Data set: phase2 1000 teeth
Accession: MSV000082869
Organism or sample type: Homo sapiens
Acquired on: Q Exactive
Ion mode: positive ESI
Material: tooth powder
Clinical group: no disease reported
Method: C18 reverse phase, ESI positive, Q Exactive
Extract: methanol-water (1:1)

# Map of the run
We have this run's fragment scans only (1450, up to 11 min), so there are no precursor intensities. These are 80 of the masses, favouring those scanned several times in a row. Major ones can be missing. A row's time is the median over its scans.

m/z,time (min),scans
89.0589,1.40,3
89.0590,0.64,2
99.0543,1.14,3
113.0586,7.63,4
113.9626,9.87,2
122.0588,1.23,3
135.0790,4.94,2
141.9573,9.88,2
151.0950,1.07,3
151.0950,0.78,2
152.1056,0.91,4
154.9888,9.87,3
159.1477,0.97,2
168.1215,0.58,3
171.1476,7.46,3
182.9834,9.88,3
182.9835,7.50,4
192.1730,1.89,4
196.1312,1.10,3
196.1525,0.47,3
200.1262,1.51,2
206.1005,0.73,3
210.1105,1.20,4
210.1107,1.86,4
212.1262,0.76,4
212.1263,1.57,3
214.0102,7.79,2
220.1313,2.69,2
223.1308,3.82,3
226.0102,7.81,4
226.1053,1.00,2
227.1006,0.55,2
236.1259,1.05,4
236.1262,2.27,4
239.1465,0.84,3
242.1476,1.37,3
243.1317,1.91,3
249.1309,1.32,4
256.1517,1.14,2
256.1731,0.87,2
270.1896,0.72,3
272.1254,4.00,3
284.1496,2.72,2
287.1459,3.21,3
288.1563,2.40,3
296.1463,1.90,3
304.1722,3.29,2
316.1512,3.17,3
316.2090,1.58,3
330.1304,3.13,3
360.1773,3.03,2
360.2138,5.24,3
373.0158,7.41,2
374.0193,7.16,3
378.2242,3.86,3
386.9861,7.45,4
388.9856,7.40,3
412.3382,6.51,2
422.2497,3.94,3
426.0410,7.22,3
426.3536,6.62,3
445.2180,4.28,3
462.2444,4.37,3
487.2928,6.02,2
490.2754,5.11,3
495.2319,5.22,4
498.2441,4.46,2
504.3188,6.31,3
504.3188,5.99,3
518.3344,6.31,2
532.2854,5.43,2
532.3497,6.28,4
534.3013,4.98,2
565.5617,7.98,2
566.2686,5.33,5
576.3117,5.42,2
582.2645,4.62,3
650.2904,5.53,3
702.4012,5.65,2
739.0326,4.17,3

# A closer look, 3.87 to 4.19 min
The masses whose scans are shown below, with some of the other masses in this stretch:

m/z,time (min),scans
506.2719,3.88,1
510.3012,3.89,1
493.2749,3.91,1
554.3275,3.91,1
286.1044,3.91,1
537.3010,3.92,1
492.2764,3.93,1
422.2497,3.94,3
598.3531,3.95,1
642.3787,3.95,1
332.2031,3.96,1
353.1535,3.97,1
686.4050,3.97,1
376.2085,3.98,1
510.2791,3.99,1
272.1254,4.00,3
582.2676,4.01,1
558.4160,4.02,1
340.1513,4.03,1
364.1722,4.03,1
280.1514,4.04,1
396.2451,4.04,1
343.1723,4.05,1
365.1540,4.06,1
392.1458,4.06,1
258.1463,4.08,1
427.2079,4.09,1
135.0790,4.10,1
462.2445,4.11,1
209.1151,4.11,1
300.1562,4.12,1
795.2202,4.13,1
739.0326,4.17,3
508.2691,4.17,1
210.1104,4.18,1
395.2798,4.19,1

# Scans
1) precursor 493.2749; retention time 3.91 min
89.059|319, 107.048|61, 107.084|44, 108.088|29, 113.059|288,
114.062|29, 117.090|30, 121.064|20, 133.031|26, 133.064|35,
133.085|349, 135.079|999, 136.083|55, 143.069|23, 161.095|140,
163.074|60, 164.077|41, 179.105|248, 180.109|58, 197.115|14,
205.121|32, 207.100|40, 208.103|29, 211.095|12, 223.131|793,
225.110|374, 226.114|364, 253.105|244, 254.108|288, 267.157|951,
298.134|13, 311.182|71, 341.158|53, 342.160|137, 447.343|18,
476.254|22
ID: Likely formula C27H40O8 ([M+H]+, ion C27H41O8+). Class: Benzene and substituted derivatives.
Assigned peaks: 341.158: C17H25O7+ (C10H16O lost); 311.182: C17H27O5+ (C10H14O3 lost); 267.157: C15H23O4+; 253.105: C13H17O5+; 225.110: C12H17O4+; 223.131: C13H19O3+; 179.105: C11H15O2+; 163.074: C10H11O2+; 161.095: C11H13O+; 135.079: C9H11O+; 113.059: C6H9O2+; 107.084: C8H11+; 107.048: C7H7O+
Ranked candidates for C27H40O8 [M+H]+: 0.52 CC(C)(c1ccc(OCCOCCOCCO)cc1)c1ccc(OCCOCCOCCO)cc1; 0.04 CCC(c1ccc(OCCOCCOCCO)cc1)c1ccc(OCCOCCOCCO)cc1; 0.44 something else

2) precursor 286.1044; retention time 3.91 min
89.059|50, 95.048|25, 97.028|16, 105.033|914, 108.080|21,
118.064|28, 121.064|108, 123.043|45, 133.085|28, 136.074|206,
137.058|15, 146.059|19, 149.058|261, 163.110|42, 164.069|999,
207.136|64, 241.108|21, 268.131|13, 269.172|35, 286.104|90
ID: Composition C16H16NO4+; not identified further.
Assigned peaks: 286.104: C16H16NO4+ precursor; 164.069: C9H10NO2+ (C7H6O2 lost); 149.058: C9H9O2+ (C7H7NO2 lost); 136.074: C8H10NO+ (C8H6O3 lost); 123.043: C7H7O2+ (C9H9NO2 lost); 121.064: C8H9O+ (C8H7NO3 lost); 105.033: C7H5O+ (C9H11NO3 lost)

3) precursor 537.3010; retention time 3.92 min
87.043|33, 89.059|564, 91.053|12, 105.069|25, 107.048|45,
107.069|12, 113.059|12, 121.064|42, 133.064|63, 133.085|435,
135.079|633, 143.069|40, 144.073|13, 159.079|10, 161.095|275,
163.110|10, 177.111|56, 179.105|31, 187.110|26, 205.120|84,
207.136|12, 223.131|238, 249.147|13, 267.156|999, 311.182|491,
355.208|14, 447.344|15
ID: Likely formula C29H44O9 ([M+H]+, ion C29H45O9+). Class: Benzene and substituted derivatives.
Assigned peaks: 311.182: C17H27O5+; 267.156: C15H23O4+; 223.131: C13H19O3+; 205.120: C13H17O2+; 177.111: C8H17O4+; 161.095: C11H13O+; 135.079: C9H11O+; 133.085: C6H13O3+; 133.064: C9H9O+; 121.064: C8H9O+; 107.048: C7H7O+; 89.059: C4H9O2+
Ranked candidates for C29H44O9 [M+H]+: 0.19 CC(C)(c1ccc(OCCOCCOCCO)cc1)c1ccc(OCCOCCOCCOCCO)cc1 (in silico); 0.07 CC(C)(c1ccc(OCCOCCOCCO)cc1)c1ccc(OCCOCCOCCO)c(CCO)c1; 0.74 something else

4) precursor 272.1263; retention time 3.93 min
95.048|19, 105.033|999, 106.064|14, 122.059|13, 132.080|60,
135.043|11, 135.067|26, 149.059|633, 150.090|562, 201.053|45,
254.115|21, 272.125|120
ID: Likely formula C16H17NO3 ([M+H]+, ion C16H18NO3+). Class: Benzene and substituted derivatives.
Assigned peaks: 272.125: C16H18NO3+ precursor; 201.053: C12H9O3+ (C4H9N lost); 150.090: C9H12NO+ (C7H6O2 lost); 149.059: C9H9O2+ (C7H9NO lost); 132.080: C9H10N+ (C7H8O3 lost); 105.033: C7H5O+ (C9H13NO2 lost)

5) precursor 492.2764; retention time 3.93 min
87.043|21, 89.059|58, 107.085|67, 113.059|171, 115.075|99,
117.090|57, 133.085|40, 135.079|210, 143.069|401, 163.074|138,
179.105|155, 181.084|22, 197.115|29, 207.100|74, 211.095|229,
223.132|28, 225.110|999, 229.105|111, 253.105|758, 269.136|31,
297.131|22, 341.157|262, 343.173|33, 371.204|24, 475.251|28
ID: Ion formula probably C23H42NO10+. This ion alone may not settle the call.
Assigned peaks: 253.105: C13H17O5+; 229.105: C11H17O5+; 225.110: C12H17O4+; 211.095: C11H15O4+; 207.100: C12H15O3+; 179.105: C11H15O2+; 163.074: C10H11O2+; 143.069: C7H11O3+; 135.079: C9H11O+; 133.085: C6H13O3+; 117.090: C6H13O2+; 115.075: C6H11O2+; 113.059: C6H9O2+; 107.085: C8H11+; 89.059: C4H9O2+

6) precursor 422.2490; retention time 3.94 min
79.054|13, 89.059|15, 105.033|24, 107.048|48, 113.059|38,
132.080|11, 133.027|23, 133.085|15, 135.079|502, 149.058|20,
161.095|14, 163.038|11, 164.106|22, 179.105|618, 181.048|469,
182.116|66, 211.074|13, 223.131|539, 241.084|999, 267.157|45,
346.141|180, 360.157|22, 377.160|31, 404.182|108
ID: Ion formula probably C23H36NO6+. A better scan would help confirm this.
Assigned peaks: 267.157: C15H23O4+ (C8H13NO2 lost); 223.131: C13H19O3+ (C10H17NO3 lost); 182.116: C10H16NO2+; 181.048: C9H9O4+; 179.105: C11H15O2+; 135.079: C9H11O+; 107.048: C7H7O+
Ranked candidates for C23H32O6 [M+NH4]+: 0.10 CC(C)(c1ccc(OCCOCCO)cc1)c1ccc(OCCOCCO)cc1; 0.10 CC(C)(c1ccc(OCCO)cc1)c1ccc(OCCOCCOCCO)cc1 (in silico); 0.80 something else

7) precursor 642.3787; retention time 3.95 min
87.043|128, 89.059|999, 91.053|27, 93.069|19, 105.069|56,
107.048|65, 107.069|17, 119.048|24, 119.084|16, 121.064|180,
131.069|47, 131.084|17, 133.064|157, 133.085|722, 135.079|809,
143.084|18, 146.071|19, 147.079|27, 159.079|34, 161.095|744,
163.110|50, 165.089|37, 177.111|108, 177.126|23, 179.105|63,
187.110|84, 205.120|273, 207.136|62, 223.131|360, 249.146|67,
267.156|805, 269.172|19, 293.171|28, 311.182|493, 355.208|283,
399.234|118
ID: Likely formula C33H52O11 ([M+NH4]+, ion C33H56NO11+).
Assigned peaks: 399.234: C21H35O7+; 355.208: C19H31O6+; 311.182: C17H27O5+; 267.156: C15H23O4+; 249.146: C15H21O3+; 223.131: C13H19O3+; 207.136: C13H19O2+; 205.120: C13H17O2+; 187.110: C13H15O+; 179.105: C11H15O2+; 177.111: C8H17O4+; 163.110: C11H15O+; 161.095: C11H13O+; 135.079: C9H11O+; 133.085: C6H13O3+; 133.064: C9H9O+; 131.069: C6H11O3+; 121.064: C8H9O+; 107.048: C7H7O+; 105.069: C8H9+; 89.059: C4H9O2+; 87.043: C4H7O2+
Ranked candidates for C33H52O11 [M+NH4]+: 0.19 CC(C)(c1ccc(OCCOCCOCCOCCO)cc1)c1ccc(OCCOCCOCCOCCOCCO)cc1 (in silico); 0.81 something else

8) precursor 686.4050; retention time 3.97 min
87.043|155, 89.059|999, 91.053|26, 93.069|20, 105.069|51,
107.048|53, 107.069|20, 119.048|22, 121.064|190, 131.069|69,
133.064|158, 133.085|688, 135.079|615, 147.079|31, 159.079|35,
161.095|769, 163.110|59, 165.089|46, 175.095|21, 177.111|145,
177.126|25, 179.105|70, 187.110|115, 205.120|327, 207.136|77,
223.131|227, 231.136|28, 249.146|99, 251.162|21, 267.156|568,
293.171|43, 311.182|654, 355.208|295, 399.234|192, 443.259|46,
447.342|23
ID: Likely formula C35H56O12 ([M+NH4]+, ion C35H60NO12+).
Assigned peaks: 443.259: C23H39O8+; 399.234: C21H35O7+; 355.208: C19H31O6+; 311.182: C17H27O5+; 293.171: C17H25O4+; 267.156: C15H23O4+; 249.146: C15H21O3+; 223.131: C13H19O3+; 207.136: C13H19O2+; 205.120: C13H17O2+; 187.110: C13H15O+; 179.105: C11H15O2+; 177.111: C8H17O4+; 165.089: C10H13O2+; 163.110: C11H15O+; 161.095: C11H13O+; 135.079: C9H11O+; 133.085: C6H13O3+; 133.064: C9H9O+; 131.069: C6H11O3+; 121.064: C8H9O+; 107.048: C7H7O+; 105.069: C8H9+; 89.059: C4H9O2+; 87.043: C4H7O2+
Ranked candidates for C35H56O12 [M+NH4]+: 0.18 CC(C)(c1ccc(OCCOCCOCCOCCOCCO)cc1)c1ccc(OCCOCCOCCOCCOCCO)cc1; 0.07 CC(C)(c1ccc(OCCOCCOCCOCCO)cc1)c1ccc(OCCOCCOCCOCCOCCOCCO)cc1 (in silico); 0.75 something else

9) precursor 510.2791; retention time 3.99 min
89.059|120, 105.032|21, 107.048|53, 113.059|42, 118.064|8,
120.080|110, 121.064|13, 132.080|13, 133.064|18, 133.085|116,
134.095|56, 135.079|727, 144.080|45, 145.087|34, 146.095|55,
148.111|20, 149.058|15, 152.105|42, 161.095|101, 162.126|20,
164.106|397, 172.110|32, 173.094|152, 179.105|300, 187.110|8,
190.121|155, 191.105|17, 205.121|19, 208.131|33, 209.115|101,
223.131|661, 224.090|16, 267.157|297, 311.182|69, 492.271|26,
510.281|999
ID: Likely formula C30H39NO6 ([M+H]+, ion C30H40NO6+). A better scan would help confirm this.
Assigned peaks: 510.281: C30H40NO6+ precursor; 311.182: C17H27O5+ (C13H13NO lost); 267.157: C15H23O4+; 223.131: C13H19O3+; 209.115: C12H17O3+; 208.131: C12H18NO2+; 190.121: C12H16NO+; 179.105: C11H15O2+; 173.094: C12H13O+; 172.110: C12H14N+; 164.106: C10H14NO+; 161.095: C11H13O+; 152.105: C9H14NO+; 146.095: C10H12N+; 144.080: C10H10N+; 135.079: C9H11O+; 134.095: C9H12N+; 120.080: C8H10N+; 113.059: C6H9O2+; 107.048: C7H7O+

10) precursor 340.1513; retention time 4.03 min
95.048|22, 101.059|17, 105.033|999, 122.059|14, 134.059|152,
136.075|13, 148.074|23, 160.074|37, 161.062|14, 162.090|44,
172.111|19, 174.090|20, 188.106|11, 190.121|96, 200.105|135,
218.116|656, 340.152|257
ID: Composition C20H22NO4+; not identified further.
Assigned peaks: 340.152: C20H22NO4+ precursor; 218.116: C13H16NO2+ (C7H6O2 lost); 200.105: C13H14NO+ (C7H8O3 lost); 190.121: C12H16NO+ (C8H6O3 lost); 162.090: C10H12NO+ (C10H10O3 lost); 134.059: C8H8NO+; 105.033: C7H5O+

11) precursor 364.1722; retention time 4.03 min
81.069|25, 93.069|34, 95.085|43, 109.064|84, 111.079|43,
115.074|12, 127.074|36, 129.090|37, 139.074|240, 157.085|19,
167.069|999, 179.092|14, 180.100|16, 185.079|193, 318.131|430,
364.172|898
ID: Composition C19H26NO6+; not identified further. Class: Benzene and substituted derivatives.
Assigned peaks: 364.172: C19H26NO6+ precursor; 318.131: C17H20NO5+ (C2H6O lost); 185.079: C9H13O4+ (C10H13NO2 lost); 167.069: C9H11O3+ (C10H15NO3 lost); 139.074: C8H11O2+; 111.079: C7H11O+; 109.064: C7H9O+; 95.085: C7H11+

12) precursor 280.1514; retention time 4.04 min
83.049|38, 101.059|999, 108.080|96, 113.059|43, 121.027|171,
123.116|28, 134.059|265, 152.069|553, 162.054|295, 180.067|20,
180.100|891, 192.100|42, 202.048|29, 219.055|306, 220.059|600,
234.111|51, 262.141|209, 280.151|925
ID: Composition C15H22NO4+; not identified further. Class: Benzene and substituted derivatives.
Assigned peaks: 280.151: C15H22NO4+ precursor; 262.141: C15H20NO3+ (H2O lost); 234.111: C13H16NO3+ (C2H6O lost); 192.100: C11H14NO2+ (C4H8O2 lost); 180.100: C10H14NO2+ (C5H8O2 lost); 162.054: C9H8NO2+ (C6H14O2 lost); 152.069: C8H10NO2+ (C7H12O2 lost); 134.059: C8H8NO+ (C7H14O3 lost); 121.027: C7H5O2+ (C8H17NO2 lost); 113.059: C6H9O2+ (C9H13NO2 lost); 108.080: C7H10N+ (C8H12O4 lost); 101.059: C5H9O2+ (C10H13NO2 lost)

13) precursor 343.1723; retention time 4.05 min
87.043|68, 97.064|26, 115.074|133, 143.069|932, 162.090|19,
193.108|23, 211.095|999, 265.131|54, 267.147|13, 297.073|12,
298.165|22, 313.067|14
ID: Ion formula probably C17H27O7+. This ion alone may not settle the call.
Assigned peaks: 211.095: C11H15O4+ (C6H12O3 lost); 143.069: C7H11O3+; 115.074: C6H11O2+; 87.043: C4H7O2+

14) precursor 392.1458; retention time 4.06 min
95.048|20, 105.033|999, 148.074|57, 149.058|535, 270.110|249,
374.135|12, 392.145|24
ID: Likely formula C23H21NO5 ([M+H]+, ion C23H22NO5+). Class: Benzene and substituted derivatives.
Assigned peaks: 392.145: C23H22NO5+ precursor; 270.110: C16H16NO3+ (C7H6O2 lost); 149.058: C9H9O2+; 148.074: C9H10NO+; 105.033: C7H5O+

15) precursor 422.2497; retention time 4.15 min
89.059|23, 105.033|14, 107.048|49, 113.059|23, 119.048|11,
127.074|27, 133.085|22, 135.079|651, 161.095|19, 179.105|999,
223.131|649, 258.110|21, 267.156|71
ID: Likely formula C23H32O6 ([M+NH4]+, ion C23H36NO6+). Class: Benzene and substituted derivatives.
Assigned peaks: 267.156: C15H23O4+ (C8H13NO2 lost); 223.131: C13H19O3+ (C10H17NO3 lost); 179.105: C11H15O2+; 135.079: C9H11O+; 107.048: C7H7O+
Ranked candidates for C23H32O6 [M+NH4]+: 0.18 CC(C)(c1ccc(OCCOCCO)cc1)c1ccc(OCCOCCO)cc1; 0.18 CC(C)(c1ccc(OCCO)cc1)c1ccc(OCCOCCOCCO)cc1 (in silico); 0.64 something else

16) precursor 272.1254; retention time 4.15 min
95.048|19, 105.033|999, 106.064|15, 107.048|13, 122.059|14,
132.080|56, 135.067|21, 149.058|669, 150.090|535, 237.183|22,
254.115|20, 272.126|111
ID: Likely formula C16H17NO3 ([M+H]+, ion C16H18NO3+). Class: Benzene and substituted derivatives.
Assigned peaks: 272.126: C16H18NO3+ precursor; 150.090: C9H12NO+ (C7H6O2 lost); 149.058: C9H9O2+ (C7H9NO lost); 132.080: C9H10N+ (C7H8O3 lost); 105.033: C7H5O+ (C9H13NO2 lost)

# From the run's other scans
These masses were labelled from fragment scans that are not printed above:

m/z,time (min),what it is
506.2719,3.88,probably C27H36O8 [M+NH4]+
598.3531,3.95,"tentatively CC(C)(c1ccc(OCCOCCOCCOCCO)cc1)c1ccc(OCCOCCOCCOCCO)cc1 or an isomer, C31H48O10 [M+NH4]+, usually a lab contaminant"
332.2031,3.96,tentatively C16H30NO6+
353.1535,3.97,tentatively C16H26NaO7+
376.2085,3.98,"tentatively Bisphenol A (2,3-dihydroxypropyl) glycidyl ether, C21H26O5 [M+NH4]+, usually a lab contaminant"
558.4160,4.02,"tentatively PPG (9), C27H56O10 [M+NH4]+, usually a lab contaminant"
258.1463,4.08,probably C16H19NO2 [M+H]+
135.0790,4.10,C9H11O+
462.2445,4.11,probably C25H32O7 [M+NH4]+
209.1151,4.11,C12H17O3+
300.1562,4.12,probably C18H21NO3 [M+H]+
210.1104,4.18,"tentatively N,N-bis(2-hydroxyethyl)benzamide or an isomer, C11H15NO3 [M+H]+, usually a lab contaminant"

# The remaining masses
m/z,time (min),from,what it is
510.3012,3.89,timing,probably [M+NH4]+ of the molecule that gives 493.2749 (C27H40O8)
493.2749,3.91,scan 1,probably C27H40O8 [M+H]+
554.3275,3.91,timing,probably [M+NH4]+ of the molecule that gives 537.3010 (C29H44O9)
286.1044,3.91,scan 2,C16H16NO4+
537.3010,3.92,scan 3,probably C29H44O9 [M+H]+
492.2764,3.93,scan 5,tentatively C23H42NO10+
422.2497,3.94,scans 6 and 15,"probably C23H32O6 [M+NH4]+, in a PEG-type series, so probably a contaminant"
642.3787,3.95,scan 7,"probably C33H52O11 [M+NH4]+, in a PEG-type series, so probably a contaminant"
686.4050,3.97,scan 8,"probably C35H56O12 [M+NH4]+, in a PEG-type series, so probably a contaminant"
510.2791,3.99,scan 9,probably C30H39NO6 [M+H]+
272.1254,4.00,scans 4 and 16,probably C16H17NO3 [M+H]+
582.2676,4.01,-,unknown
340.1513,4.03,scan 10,C20H22NO4+
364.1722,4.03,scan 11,C19H26NO6+
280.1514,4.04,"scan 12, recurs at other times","C15H22NO4+ (perhaps background, or a peak's tail)"
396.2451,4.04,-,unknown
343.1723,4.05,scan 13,tentatively C17H27O7+
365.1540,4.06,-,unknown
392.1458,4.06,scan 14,probably C23H21NO5 [M+H]+
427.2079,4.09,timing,probably [M+H-H2O]+ of the molecule that gives 462.2445 (C25H32O7)
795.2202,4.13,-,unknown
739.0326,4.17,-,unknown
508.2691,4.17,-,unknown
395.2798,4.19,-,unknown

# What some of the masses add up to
- At 3.91 min, 2 masses probably come from one molecule, C27H40O8: 493.2749 [M+H]+ and 510.3012 [M+NH4]+.
- At 3.92 min, 2 masses probably come from one molecule, C29H44O9: 537.3010 [M+H]+ and 554.3275 [M+NH4]+.
- At 4.11 min, 2 masses probably come from one molecule, C25H32O7: 462.2445 [M+NH4]+ and 427.2079 [M+H-H2O]+.